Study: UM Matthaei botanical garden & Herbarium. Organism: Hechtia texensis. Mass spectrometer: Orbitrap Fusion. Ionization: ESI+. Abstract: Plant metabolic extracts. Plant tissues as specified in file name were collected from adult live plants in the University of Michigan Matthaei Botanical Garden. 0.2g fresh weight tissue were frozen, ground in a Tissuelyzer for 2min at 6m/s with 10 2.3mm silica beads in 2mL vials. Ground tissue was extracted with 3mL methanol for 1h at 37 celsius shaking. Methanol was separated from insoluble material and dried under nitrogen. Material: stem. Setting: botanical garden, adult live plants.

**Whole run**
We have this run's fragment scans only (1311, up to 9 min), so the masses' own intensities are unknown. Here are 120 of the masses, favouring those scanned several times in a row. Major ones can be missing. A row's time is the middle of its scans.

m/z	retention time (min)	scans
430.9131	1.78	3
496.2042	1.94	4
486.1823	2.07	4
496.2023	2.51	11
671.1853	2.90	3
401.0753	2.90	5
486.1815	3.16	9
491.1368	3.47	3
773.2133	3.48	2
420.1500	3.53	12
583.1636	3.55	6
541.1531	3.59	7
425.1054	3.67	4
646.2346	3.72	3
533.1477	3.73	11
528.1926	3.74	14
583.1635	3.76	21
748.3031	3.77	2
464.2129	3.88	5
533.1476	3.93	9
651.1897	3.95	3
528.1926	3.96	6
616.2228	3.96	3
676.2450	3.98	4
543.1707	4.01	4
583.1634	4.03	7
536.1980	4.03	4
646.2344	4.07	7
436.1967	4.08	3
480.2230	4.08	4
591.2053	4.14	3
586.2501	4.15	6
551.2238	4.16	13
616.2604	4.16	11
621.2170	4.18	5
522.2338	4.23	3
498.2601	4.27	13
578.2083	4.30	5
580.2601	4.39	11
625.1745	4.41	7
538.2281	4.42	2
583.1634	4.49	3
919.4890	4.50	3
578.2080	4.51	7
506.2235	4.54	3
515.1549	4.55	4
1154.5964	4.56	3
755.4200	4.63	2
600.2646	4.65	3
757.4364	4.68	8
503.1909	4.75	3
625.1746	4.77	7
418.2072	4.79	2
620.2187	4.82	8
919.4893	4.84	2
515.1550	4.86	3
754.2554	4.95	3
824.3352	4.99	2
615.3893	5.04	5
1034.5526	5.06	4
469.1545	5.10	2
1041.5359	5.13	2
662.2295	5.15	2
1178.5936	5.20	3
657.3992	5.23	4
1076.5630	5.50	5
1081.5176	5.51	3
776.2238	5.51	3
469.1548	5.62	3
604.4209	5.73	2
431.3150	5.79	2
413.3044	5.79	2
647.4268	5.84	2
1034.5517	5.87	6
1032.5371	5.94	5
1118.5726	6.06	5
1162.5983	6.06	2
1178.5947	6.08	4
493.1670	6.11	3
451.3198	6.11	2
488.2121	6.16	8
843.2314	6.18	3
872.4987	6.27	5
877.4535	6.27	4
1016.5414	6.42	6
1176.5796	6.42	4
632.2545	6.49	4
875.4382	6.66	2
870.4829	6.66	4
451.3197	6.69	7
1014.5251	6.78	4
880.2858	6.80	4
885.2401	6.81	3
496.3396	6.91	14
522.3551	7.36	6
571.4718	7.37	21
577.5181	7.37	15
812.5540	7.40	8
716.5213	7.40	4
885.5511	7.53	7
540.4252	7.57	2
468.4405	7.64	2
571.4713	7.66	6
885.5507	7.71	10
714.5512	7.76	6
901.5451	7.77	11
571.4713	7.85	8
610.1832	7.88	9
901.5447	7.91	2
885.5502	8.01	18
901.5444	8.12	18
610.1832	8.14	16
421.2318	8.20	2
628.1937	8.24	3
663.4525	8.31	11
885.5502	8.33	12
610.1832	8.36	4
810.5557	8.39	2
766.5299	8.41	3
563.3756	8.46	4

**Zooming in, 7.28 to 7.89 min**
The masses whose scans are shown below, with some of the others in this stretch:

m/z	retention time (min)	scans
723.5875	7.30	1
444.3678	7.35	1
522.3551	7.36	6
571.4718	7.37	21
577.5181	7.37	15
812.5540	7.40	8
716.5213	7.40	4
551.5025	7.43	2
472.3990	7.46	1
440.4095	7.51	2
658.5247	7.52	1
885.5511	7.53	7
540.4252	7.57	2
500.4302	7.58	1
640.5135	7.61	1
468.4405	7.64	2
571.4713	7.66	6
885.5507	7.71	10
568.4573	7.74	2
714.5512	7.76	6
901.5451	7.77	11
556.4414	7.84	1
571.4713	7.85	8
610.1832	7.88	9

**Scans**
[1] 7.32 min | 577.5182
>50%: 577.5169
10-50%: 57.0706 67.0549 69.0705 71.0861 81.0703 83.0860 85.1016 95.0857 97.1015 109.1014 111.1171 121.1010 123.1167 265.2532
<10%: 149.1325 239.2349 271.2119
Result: Ion formula C37H69O4+; adduct and structure open. Confidence 1.00. Likely class: Glycerolipids.
Assigned peaks: 57.0706 = C4H9+ | 67.0549 = C5H7+ | 69.0705 = C5H9+ | 71.0861 = C5H11+ | 81.0703 = C6H9+ | 83.0860 = C6H11+ | 85.1016 = C6H13+ | 95.0857 = C7H11+ | 97.1015 = C7H13+ | 109.1014 = C8H13+ | 111.1171 = C8H15+ | 121.1010 = C9H13+ | 123.1167 = C9H15+ | 149.1325 = C11H17+ | 265.2532 = C18H33O+ | 577.5169 = C37H69O4+ precursor

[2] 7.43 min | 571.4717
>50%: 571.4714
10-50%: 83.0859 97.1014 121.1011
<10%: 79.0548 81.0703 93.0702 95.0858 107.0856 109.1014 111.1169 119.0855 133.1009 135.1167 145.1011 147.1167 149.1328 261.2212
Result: Ion formula C37H63O4+; adduct and structure open. Confidence 0.99. Likely class: Glycerolipids.
Assigned peaks: 79.0548 = C6H7+ | 81.0703 = C6H9+ | 83.0859 = C6H11+ | 93.0702 = C7H9+ | 95.0858 = C7H11+ | 97.1014 = C7H13+ | 107.0856 = C8H11+ | 109.1014 = C8H13+ | 111.1169 = C8H15+ | 119.0855 = C9H11+ | 121.1011 = C9H13+ | 133.1009 = C10H13+ | 135.1167 = C10H15+ | 145.1011 = C11H13+ | 147.1167 = C11H15+ | 149.1328 = C11H17+ | 261.2212 = C18H29O+ | 571.4714 = C37H63O4+ precursor

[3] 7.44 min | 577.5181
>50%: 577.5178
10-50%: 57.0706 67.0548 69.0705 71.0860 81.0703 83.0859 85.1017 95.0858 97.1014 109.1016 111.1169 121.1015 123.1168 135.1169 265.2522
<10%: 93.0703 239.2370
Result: Best ion formula, uncertain: C37H69O4+.
Assigned peaks: 57.0706 = C4H9+ | 67.0548 = C5H7+ | 69.0705 = C5H9+ | 71.0860 = C5H11+ | 81.0703 = C6H9+ | 83.0859 = C6H11+ | 85.1017 = C6H13+ | 93.0703 = C7H9+ | 95.0858 = C7H11+ | 97.1014 = C7H13+ | 109.1016 = C8H13+ | 111.1169 = C8H15+ | 121.1015 = C9H13+ | 123.1168 = C9H15+ | 135.1169 = C10H15+ | 239.2370 = C16H31O+ | 265.2522 = C18H33O+ | 577.5178 = C37H69O4+ precursor

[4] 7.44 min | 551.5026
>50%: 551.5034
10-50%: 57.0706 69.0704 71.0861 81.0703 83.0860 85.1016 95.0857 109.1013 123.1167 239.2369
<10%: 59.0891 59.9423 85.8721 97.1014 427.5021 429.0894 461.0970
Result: Ion formula C35H67O4+; adduct and structure open. Confidence 1.00. Likely class: Glycerolipids.
Assigned peaks: 57.0706 = C4H9+ | 69.0704 = C5H9+ | 71.0861 = C5H11+ | 81.0703 = C6H9+ | 83.0860 = C6H11+ | 85.1016 = C6H13+ | 95.0857 = C7H11+ | 97.1014 = C7H13+ | 109.1013 = C8H13+ | 123.1167 = C9H15+ | 239.2369 = C16H31O+ | 551.5034 = C35H67O4+ precursor

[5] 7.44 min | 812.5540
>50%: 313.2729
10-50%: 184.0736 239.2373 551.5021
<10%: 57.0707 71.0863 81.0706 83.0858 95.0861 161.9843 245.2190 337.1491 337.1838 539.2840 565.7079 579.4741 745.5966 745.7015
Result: SQDG 16:0_16:0, C41H78O12S, [M+NH4]+; sulfoquinovosyldiacylglycerol by its class-specific fragments. The spectrum gives chain length, not branching or attachment site.
Assigned peaks: 57.0707 = C4H9+ | 71.0863 = C5H11+ | 83.0858 = C6H11+ | 95.0861 = C7H11+ | 239.2373 = C16H31O+ | 313.2729 = C19H37O3+ | 337.1491 = C14H25O9+ | 337.1838 = C19H29O3S+ | 551.5021 = C35H67O4+

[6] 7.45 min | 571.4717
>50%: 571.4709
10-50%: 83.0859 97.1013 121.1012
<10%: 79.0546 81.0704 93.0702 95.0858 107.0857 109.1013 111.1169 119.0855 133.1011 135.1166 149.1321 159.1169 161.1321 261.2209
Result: Ion formula C37H63O4+; adduct and structure open. Confidence 0.99. Likely class: Glycerolipids.
Assigned peaks: 79.0546 = C6H7+ | 81.0704 = C6H9+ | 83.0859 = C6H11+ | 93.0702 = C7H9+ | 95.0858 = C7H11+ | 97.1013 = C7H13+ | 107.0857 = C8H11+ | 109.1013 = C8H13+ | 111.1169 = C8H15+ | 119.0855 = C9H11+ | 121.1012 = C9H13+ | 133.1011 = C10H13+ | 135.1166 = C10H15+ | 149.1321 = C11H17+ | 159.1169 = C12H15+ | 161.1321 = C12H17+ | 261.2209 = C18H29O+ | 571.4709 = C37H63O4+ precursor

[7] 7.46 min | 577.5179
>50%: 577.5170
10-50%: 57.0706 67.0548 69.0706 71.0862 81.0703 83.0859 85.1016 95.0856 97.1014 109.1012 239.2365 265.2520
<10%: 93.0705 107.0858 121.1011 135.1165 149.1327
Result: Best ion formula, uncertain: C37H69O4+.
Assigned peaks: 57.0706 = C4H9+ | 67.0548 = C5H7+ | 69.0706 = C5H9+ | 71.0862 = C5H11+ | 81.0703 = C6H9+ | 83.0859 = C6H11+ | 85.1016 = C6H13+ | 93.0705 = C7H9+ | 95.0856 = C7H11+ | 97.1014 = C7H13+ | 107.0858 = C8H11+ | 109.1012 = C8H13+ | 121.1011 = C9H13+ | 135.1165 = C10H15+ | 149.1327 = C11H17+ | 239.2365 = C16H31O+ | 265.2520 = C18H33O+ | 577.5170 = C37H69O4+ precursor

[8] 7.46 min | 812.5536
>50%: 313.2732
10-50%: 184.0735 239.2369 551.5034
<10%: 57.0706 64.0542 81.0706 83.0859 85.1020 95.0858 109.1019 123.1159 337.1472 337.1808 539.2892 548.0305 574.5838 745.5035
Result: [M+NH4]+ of SQDG 16:0_16:0, C41H78O12S (rule-based lipid annotation).
Assigned peaks: 95.0858 = C7H11+ | 109.1019 = C8H13+ | 239.2369 = C16H31O+ | 313.2732 = C19H37O3+ | 337.1472 = C18H25O4S+ | 337.1808 = C22H25O3+ | 539.2892 = C25H47O10S+ | 551.5034 = C35H67O4+

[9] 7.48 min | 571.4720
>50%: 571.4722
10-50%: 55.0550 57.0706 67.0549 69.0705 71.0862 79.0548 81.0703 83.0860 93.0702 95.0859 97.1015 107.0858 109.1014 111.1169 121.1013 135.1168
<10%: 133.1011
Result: Ion formula C37H63O4+; adduct and structure open. Confidence 0.99. Likely class: Glycerolipids.
Assigned peaks: 55.0550 = C4H7+ | 57.0706 = C4H9+ | 67.0549 = C5H7+ | 69.0705 = C5H9+ | 71.0862 = C5H11+ | 79.0548 = C6H7+ | 81.0703 = C6H9+ | 83.0860 = C6H11+ | 93.0702 = C7H9+ | 95.0859 = C7H11+ | 97.1015 = C7H13+ | 107.0858 = C8H11+ | 109.1014 = C8H13+ | 111.1169 = C8H15+ | 121.1013 = C9H13+ | 133.1011 = C10H13+ | 135.1168 = C10H15+ | 571.4722 = C37H63O4+ precursor

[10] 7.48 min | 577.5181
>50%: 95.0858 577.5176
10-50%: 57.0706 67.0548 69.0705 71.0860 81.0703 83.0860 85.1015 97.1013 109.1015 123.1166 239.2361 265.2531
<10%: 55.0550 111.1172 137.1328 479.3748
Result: Best ion formula, uncertain: C37H69O4+.
Assigned peaks: 55.0550 = C4H7+ | 57.0706 = C4H9+ | 67.0548 = C5H7+ | 69.0705 = C5H9+ | 71.0860 = C5H11+ | 81.0703 = C6H9+ | 83.0860 = C6H11+ | 85.1015 = C6H13+ | 95.0858 = C7H11+ | 97.1013 = C7H13+ | 109.1015 = C8H13+ | 111.1172 = C8H15+ | 123.1166 = C9H15+ | 137.1328 = C10H17+ | 239.2361 = C16H31O+ | 265.2531 = C18H33O+ | 577.5176 = C37H69O4+ precursor

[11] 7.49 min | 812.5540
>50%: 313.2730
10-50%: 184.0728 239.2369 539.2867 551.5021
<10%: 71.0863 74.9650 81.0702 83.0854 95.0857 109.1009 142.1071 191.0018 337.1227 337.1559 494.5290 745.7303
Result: Fragments are those of a sulfoquinovosyldiacylglycerol. Mass fits SQDG 16:0_16:0, C41H78O12S, as [M+NH4]+.
Assigned peaks: 71.0863 = C5H11+ | 95.0857 = C7H11+ | 239.2369 = C16H31O+ | 313.2730 = C19H37O3+ | 539.2867 = C25H47O10S+ | 551.5021 = C35H67O4+

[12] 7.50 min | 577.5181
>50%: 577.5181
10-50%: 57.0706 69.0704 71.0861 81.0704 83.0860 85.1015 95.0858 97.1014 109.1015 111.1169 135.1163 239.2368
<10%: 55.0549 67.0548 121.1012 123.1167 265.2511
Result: Best ion formula, uncertain: C37H69O4+.
Assigned peaks: 55.0549 = C4H7+ | 57.0706 = C4H9+ | 67.0548 = C5H7+ | 69.0704 = C5H9+ | 71.0861 = C5H11+ | 81.0704 = C6H9+ | 83.0860 = C6H11+ | 85.1015 = C6H13+ | 95.0858 = C7H11+ | 97.1014 = C7H13+ | 109.1015 = C8H13+ | 111.1169 = C8H15+ | 121.1012 = C9H13+ | 123.1167 = C9H15+ | 135.1163 = C10H15+ | 239.2368 = C16H31O+ | 577.5181 = C37H69O4+ precursor

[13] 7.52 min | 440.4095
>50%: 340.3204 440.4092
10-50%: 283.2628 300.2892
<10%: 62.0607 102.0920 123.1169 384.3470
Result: C27H54NO3+; most likely C27H53NO3 as [M+H]+. No structure assigned. Confidence 0.96. Likely class: Fatty Acyls.
Possible structures for C27H53NO3 [M+H]+ (probability): CCCCCCCCCCCCCCCC(=O)OCCN1C(C)(C)CC(O)CC1(C)C (in silico), p=0.20 | none of these, p=0.80
Assigned peaks: 62.0607 = C2H8NO+ | 123.1169 = C9H15+ | 283.2628 = C18H35O2+ | 300.2892 = C18H38NO2+ | 340.3204 = C21H42NO2+ | 440.4092 = C27H54NO3+ precursor

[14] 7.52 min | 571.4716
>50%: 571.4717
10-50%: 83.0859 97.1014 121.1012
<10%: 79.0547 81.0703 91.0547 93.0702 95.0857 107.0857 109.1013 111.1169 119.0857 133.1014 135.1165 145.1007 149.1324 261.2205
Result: Ion formula C37H63O4+; adduct and structure open. Confidence 0.99. Likely class: Glycerolipids.
Assigned peaks: 79.0547 = C6H7+ | 81.0703 = C6H9+ | 83.0859 = C6H11+ | 91.0547 = C7H7+ | 93.0702 = C7H9+ | 95.0857 = C7H11+ | 97.1014 = C7H13+ | 107.0857 = C8H11+ | 109.1013 = C8H13+ | 111.1169 = C8H15+ | 119.0857 = C9H11+ | 121.1012 = C9H13+ | 133.1014 = C10H13+ | 135.1165 = C10H15+ | 145.1007 = C11H13+ | 149.1324 = C11H17+ | 261.2205 = C18H29O+ | 571.4717 = C37H63O4+ precursor

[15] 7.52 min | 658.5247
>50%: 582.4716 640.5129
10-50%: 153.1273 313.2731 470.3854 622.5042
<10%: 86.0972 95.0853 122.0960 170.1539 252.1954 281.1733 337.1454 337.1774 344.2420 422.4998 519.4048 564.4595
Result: Best ion formula, uncertain: C37H72NO8+. Confidence 0.87.
Assigned peaks: 86.0972 = C5H12N+ | 153.1273 = C10H17O+ | 170.1539 = C10H20NO+ | 252.1954 = C15H26NO2+ | 313.2731 = C19H37O3+ | 344.2420 = C18H34NO5+ | 470.3854 = C27H52NO5+ | 582.4716 = C34H64NO6+ | 622.5042 = C37H68NO6+ | 640.5129 = C37H70NO7+

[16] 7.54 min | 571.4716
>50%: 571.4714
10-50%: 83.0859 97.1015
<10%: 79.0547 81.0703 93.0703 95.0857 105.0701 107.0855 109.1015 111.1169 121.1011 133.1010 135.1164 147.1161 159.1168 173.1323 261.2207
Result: Ion formula C37H63O4+; adduct and structure open. Confidence 0.95. Likely class: Glycerolipids.
Assigned peaks: 79.0547 = C6H7+ | 81.0703 = C6H9+ | 83.0859 = C6H11+ | 93.0703 = C7H9+ | 95.0857 = C7H11+ | 97.1015 = C7H13+ | 105.0701 = C8H9+ | 107.0855 = C8H11+ | 109.1015 = C8H13+ | 111.1169 = C8H15+ | 121.1011 = C9H13+ | 133.1010 = C10H13+ | 135.1164 = C10H15+ | 147.1161 = C11H15+ | 159.1168 = C12H15+ | 173.1323 = C13H17+ | 261.2207 = C18H29O+ | 571.4714 = C37H63O4+ precursor

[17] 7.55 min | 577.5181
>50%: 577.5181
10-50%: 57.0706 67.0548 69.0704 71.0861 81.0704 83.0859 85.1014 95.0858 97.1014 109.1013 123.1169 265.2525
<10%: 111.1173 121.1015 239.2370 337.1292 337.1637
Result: Best ion formula, uncertain: C37H69O4+.
Assigned peaks: 57.0706 = C4H9+ | 67.0548 = C5H7+ | 69.0704 = C5H9+ | 71.0861 = C5H11+ | 81.0704 = C6H9+ | 83.0859 = C6H11+ | 85.1014 = C6H13+ | 95.0858 = C7H11+ | 97.1014 = C7H13+ | 109.1013 = C8H13+ | 111.1173 = C8H15+ | 121.1015 = C9H13+ | 123.1169 = C9H15+ | 239.2370 = C16H31O+ | 265.2525 = C18H33O+ | 577.5181 = C37H69O4+ precursor

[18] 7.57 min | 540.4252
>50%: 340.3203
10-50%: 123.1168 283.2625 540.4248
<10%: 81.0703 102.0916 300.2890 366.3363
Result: Ion formula C31H58NO6+; adduct and structure open. Confidence 0.99. Likely class: Fatty Acyls.
Assigned peaks: 81.0703 = C6H9+ | 102.0916 = C5H12NO+ | 123.1168 = C9H15+ | 283.2625 = C18H35O2+ | 340.3203 = C21H42NO2+ | 366.3363 = C23H44NO2+ | 540.4248 = C31H58NO6+ precursor

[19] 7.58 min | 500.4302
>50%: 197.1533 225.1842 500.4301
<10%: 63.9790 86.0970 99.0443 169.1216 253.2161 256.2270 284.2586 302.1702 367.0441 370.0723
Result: Best ion formula, uncertain: C29H58NO5+. Confidence 0.61.
Assigned peaks: 86.0970 = C5H12N+ | 99.0443 = C5H7O2+ | 169.1216 = C10H17O2+ | 197.1533 = C12H21O2+ | 225.1842 = C14H25O2+ | 253.2161 = C16H29O2+ | 256.2270 = C15H30NO2+ | 284.2586 = C17H34NO2+ | 500.4301 = C29H58NO5+ precursor

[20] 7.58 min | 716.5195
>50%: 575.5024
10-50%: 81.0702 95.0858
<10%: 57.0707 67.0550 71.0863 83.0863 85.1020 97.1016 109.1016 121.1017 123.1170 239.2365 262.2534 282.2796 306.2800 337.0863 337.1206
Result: [M+H]+ of PE 34:2, C39H74NO8P (rule-based lipid annotation).
Assigned peaks: 57.0707 = C4H9+ | 67.0550 = C5H7+ | 71.0863 = C5H11+ | 81.0702 = C6H9+ | 83.0863 = C6H11+ | 95.0858 = C7H11+ | 109.1016 = C8H13+ | 123.1170 = C9H15+ | 239.2365 = C16H31O+ | 306.2800 = C20H36NO+ | 575.5024 = C37H67O4+

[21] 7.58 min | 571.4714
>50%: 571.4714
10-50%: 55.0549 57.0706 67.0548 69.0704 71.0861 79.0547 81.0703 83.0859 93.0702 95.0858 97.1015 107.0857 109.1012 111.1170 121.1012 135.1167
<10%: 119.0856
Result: Ion formula C37H63O4+; adduct and structure open. Confidence 0.99. Likely class: Glycerolipids.
Assigned peaks: 55.0549 = C4H7+ | 57.0706 = C4H9+ | 67.0548 = C5H7+ | 69.0704 = C5H9+ | 71.0861 = C5H11+ | 79.0547 = C6H7+ | 81.0703 = C6H9+ | 83.0859 = C6H11+ | 93.0702 = C7H9+ | 95.0858 = C7H11+ | 97.1015 = C7H13+ | 107.0857 = C8H11+ | 109.1012 = C8H13+ | 111.1170 = C8H15+ | 119.0856 = C9H11+ | 121.1012 = C9H13+ | 135.1167 = C10H15+ | 571.4714 = C37H63O4+ precursor

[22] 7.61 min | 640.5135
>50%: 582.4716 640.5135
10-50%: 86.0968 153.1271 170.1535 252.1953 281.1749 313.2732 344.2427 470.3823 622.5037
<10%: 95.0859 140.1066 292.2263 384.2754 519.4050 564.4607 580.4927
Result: Best ion formula, uncertain: C37H70NO7+. Confidence 0.86.
Possible structures for C37H66O7 [M+NH4]+ (probability): Bullatacin, CCCCCCCCCCC(O)C1CCC(C2CCC(C(O)CCCCCCCCCCC(O)CC3=CC(C)OC3=O)O2)O1, p=0.10 | Squamocin, CCCCCCC(O)CCCC(O)C1CCC(C2CCC(C(O)CCCCCCCCCCCCC3=CC(C)OC3=O)O2)O1, p=0.04 | none of these, p=0.86
Assigned peaks: 86.0968 = C5H12N+ | 95.0859 = C7H11+ | 140.1066 = C8H14NO+ | 153.1271 = C10H17O+ | 170.1535 = C10H20NO+ | 252.1953 = C15H26NO2+ | 281.1749 = C16H25O4+ | 292.2263 = C18H30NO2+ | 313.2732 = C19H37O3+ | 344.2427 = C18H34NO5+ | 384.2754 = C21H38NO5+ | 470.3823 = C27H52NO5+ | 564.4607 = C34H62NO5+ | 580.4927 = C35H66NO5+ | 582.4716 = C34H64NO6+ | 622.5037 = C37H68NO6+ | 640.5135 = C37H70NO7+ precursor

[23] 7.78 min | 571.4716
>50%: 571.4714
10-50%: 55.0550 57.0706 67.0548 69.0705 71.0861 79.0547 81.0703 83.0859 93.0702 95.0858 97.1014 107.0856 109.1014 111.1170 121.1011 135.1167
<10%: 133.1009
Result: Ion formula C37H63O4+; adduct and structure open. Confidence 0.99. Likely class: Glycerolipids.
Assigned peaks: 55.0550 = C4H7+ | 57.0706 = C4H9+ | 67.0548 = C5H7+ | 69.0705 = C5H9+ | 71.0861 = C5H11+ | 79.0547 = C6H7+ | 81.0703 = C6H9+ | 83.0859 = C6H11+ | 93.0702 = C7H9+ | 95.0858 = C7H11+ | 97.1014 = C7H13+ | 107.0856 = C8H11+ | 109.1014 = C8H13+ | 111.1170 = C8H15+ | 121.1011 = C9H13+ | 133.1009 = C10H13+ | 135.1167 = C10H15+ | 571.4714 = C37H63O4+ precursor

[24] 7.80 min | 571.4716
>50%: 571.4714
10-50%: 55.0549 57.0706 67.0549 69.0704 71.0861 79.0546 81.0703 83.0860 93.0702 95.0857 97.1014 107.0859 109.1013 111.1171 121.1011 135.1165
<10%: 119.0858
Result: Ion formula C37H63O4+; adduct and structure open. Confidence 0.99. Likely class: Glycerolipids.
Assigned peaks: 55.0549 = C4H7+ | 57.0706 = C4H9+ | 67.0549 = C5H7+ | 69.0704 = C5H9+ | 71.0861 = C5H11+ | 79.0546 = C6H7+ | 81.0703 = C6H9+ | 83.0860 = C6H11+ | 93.0702 = C7H9+ | 95.0857 = C7H11+ | 97.1014 = C7H13+ | 107.0859 = C8H11+ | 109.1013 = C8H13+ | 111.1171 = C8H15+ | 119.0858 = C9H11+ | 121.1011 = C9H13+ | 135.1165 = C10H15+ | 571.4714 = C37H63O4+ precursor

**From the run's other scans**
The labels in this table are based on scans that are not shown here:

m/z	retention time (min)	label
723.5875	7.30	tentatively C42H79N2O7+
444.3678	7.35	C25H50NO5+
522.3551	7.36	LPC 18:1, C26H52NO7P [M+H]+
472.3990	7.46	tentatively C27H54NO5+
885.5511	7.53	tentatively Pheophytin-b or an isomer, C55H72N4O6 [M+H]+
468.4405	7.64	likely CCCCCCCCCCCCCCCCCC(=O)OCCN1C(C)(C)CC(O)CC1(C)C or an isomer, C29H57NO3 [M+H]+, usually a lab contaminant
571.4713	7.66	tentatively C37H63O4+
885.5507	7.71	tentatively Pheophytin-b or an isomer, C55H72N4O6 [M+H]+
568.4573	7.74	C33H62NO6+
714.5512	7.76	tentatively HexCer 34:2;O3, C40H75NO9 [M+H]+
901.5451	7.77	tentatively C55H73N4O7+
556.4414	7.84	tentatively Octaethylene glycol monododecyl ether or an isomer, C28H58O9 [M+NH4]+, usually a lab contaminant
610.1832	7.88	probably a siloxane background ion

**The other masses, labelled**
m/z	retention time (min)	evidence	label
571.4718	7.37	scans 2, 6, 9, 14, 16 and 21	C37H63O4+
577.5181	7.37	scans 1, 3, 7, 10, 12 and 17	C37H69O4+
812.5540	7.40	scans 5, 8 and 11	SQDG 16:0_16:0, C41H78O12S [M+NH4]+
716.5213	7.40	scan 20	PE 34:2, C39H74NO8P [M+H]+
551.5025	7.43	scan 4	C35H67O4+
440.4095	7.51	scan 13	probably C27H53NO3 [M+H]+
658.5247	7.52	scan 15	tentatively C37H72NO8+
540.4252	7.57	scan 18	C31H58NO6+
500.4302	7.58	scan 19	tentatively C29H58NO5+
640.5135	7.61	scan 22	tentatively C37H70NO7+
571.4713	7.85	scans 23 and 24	C37H63O4+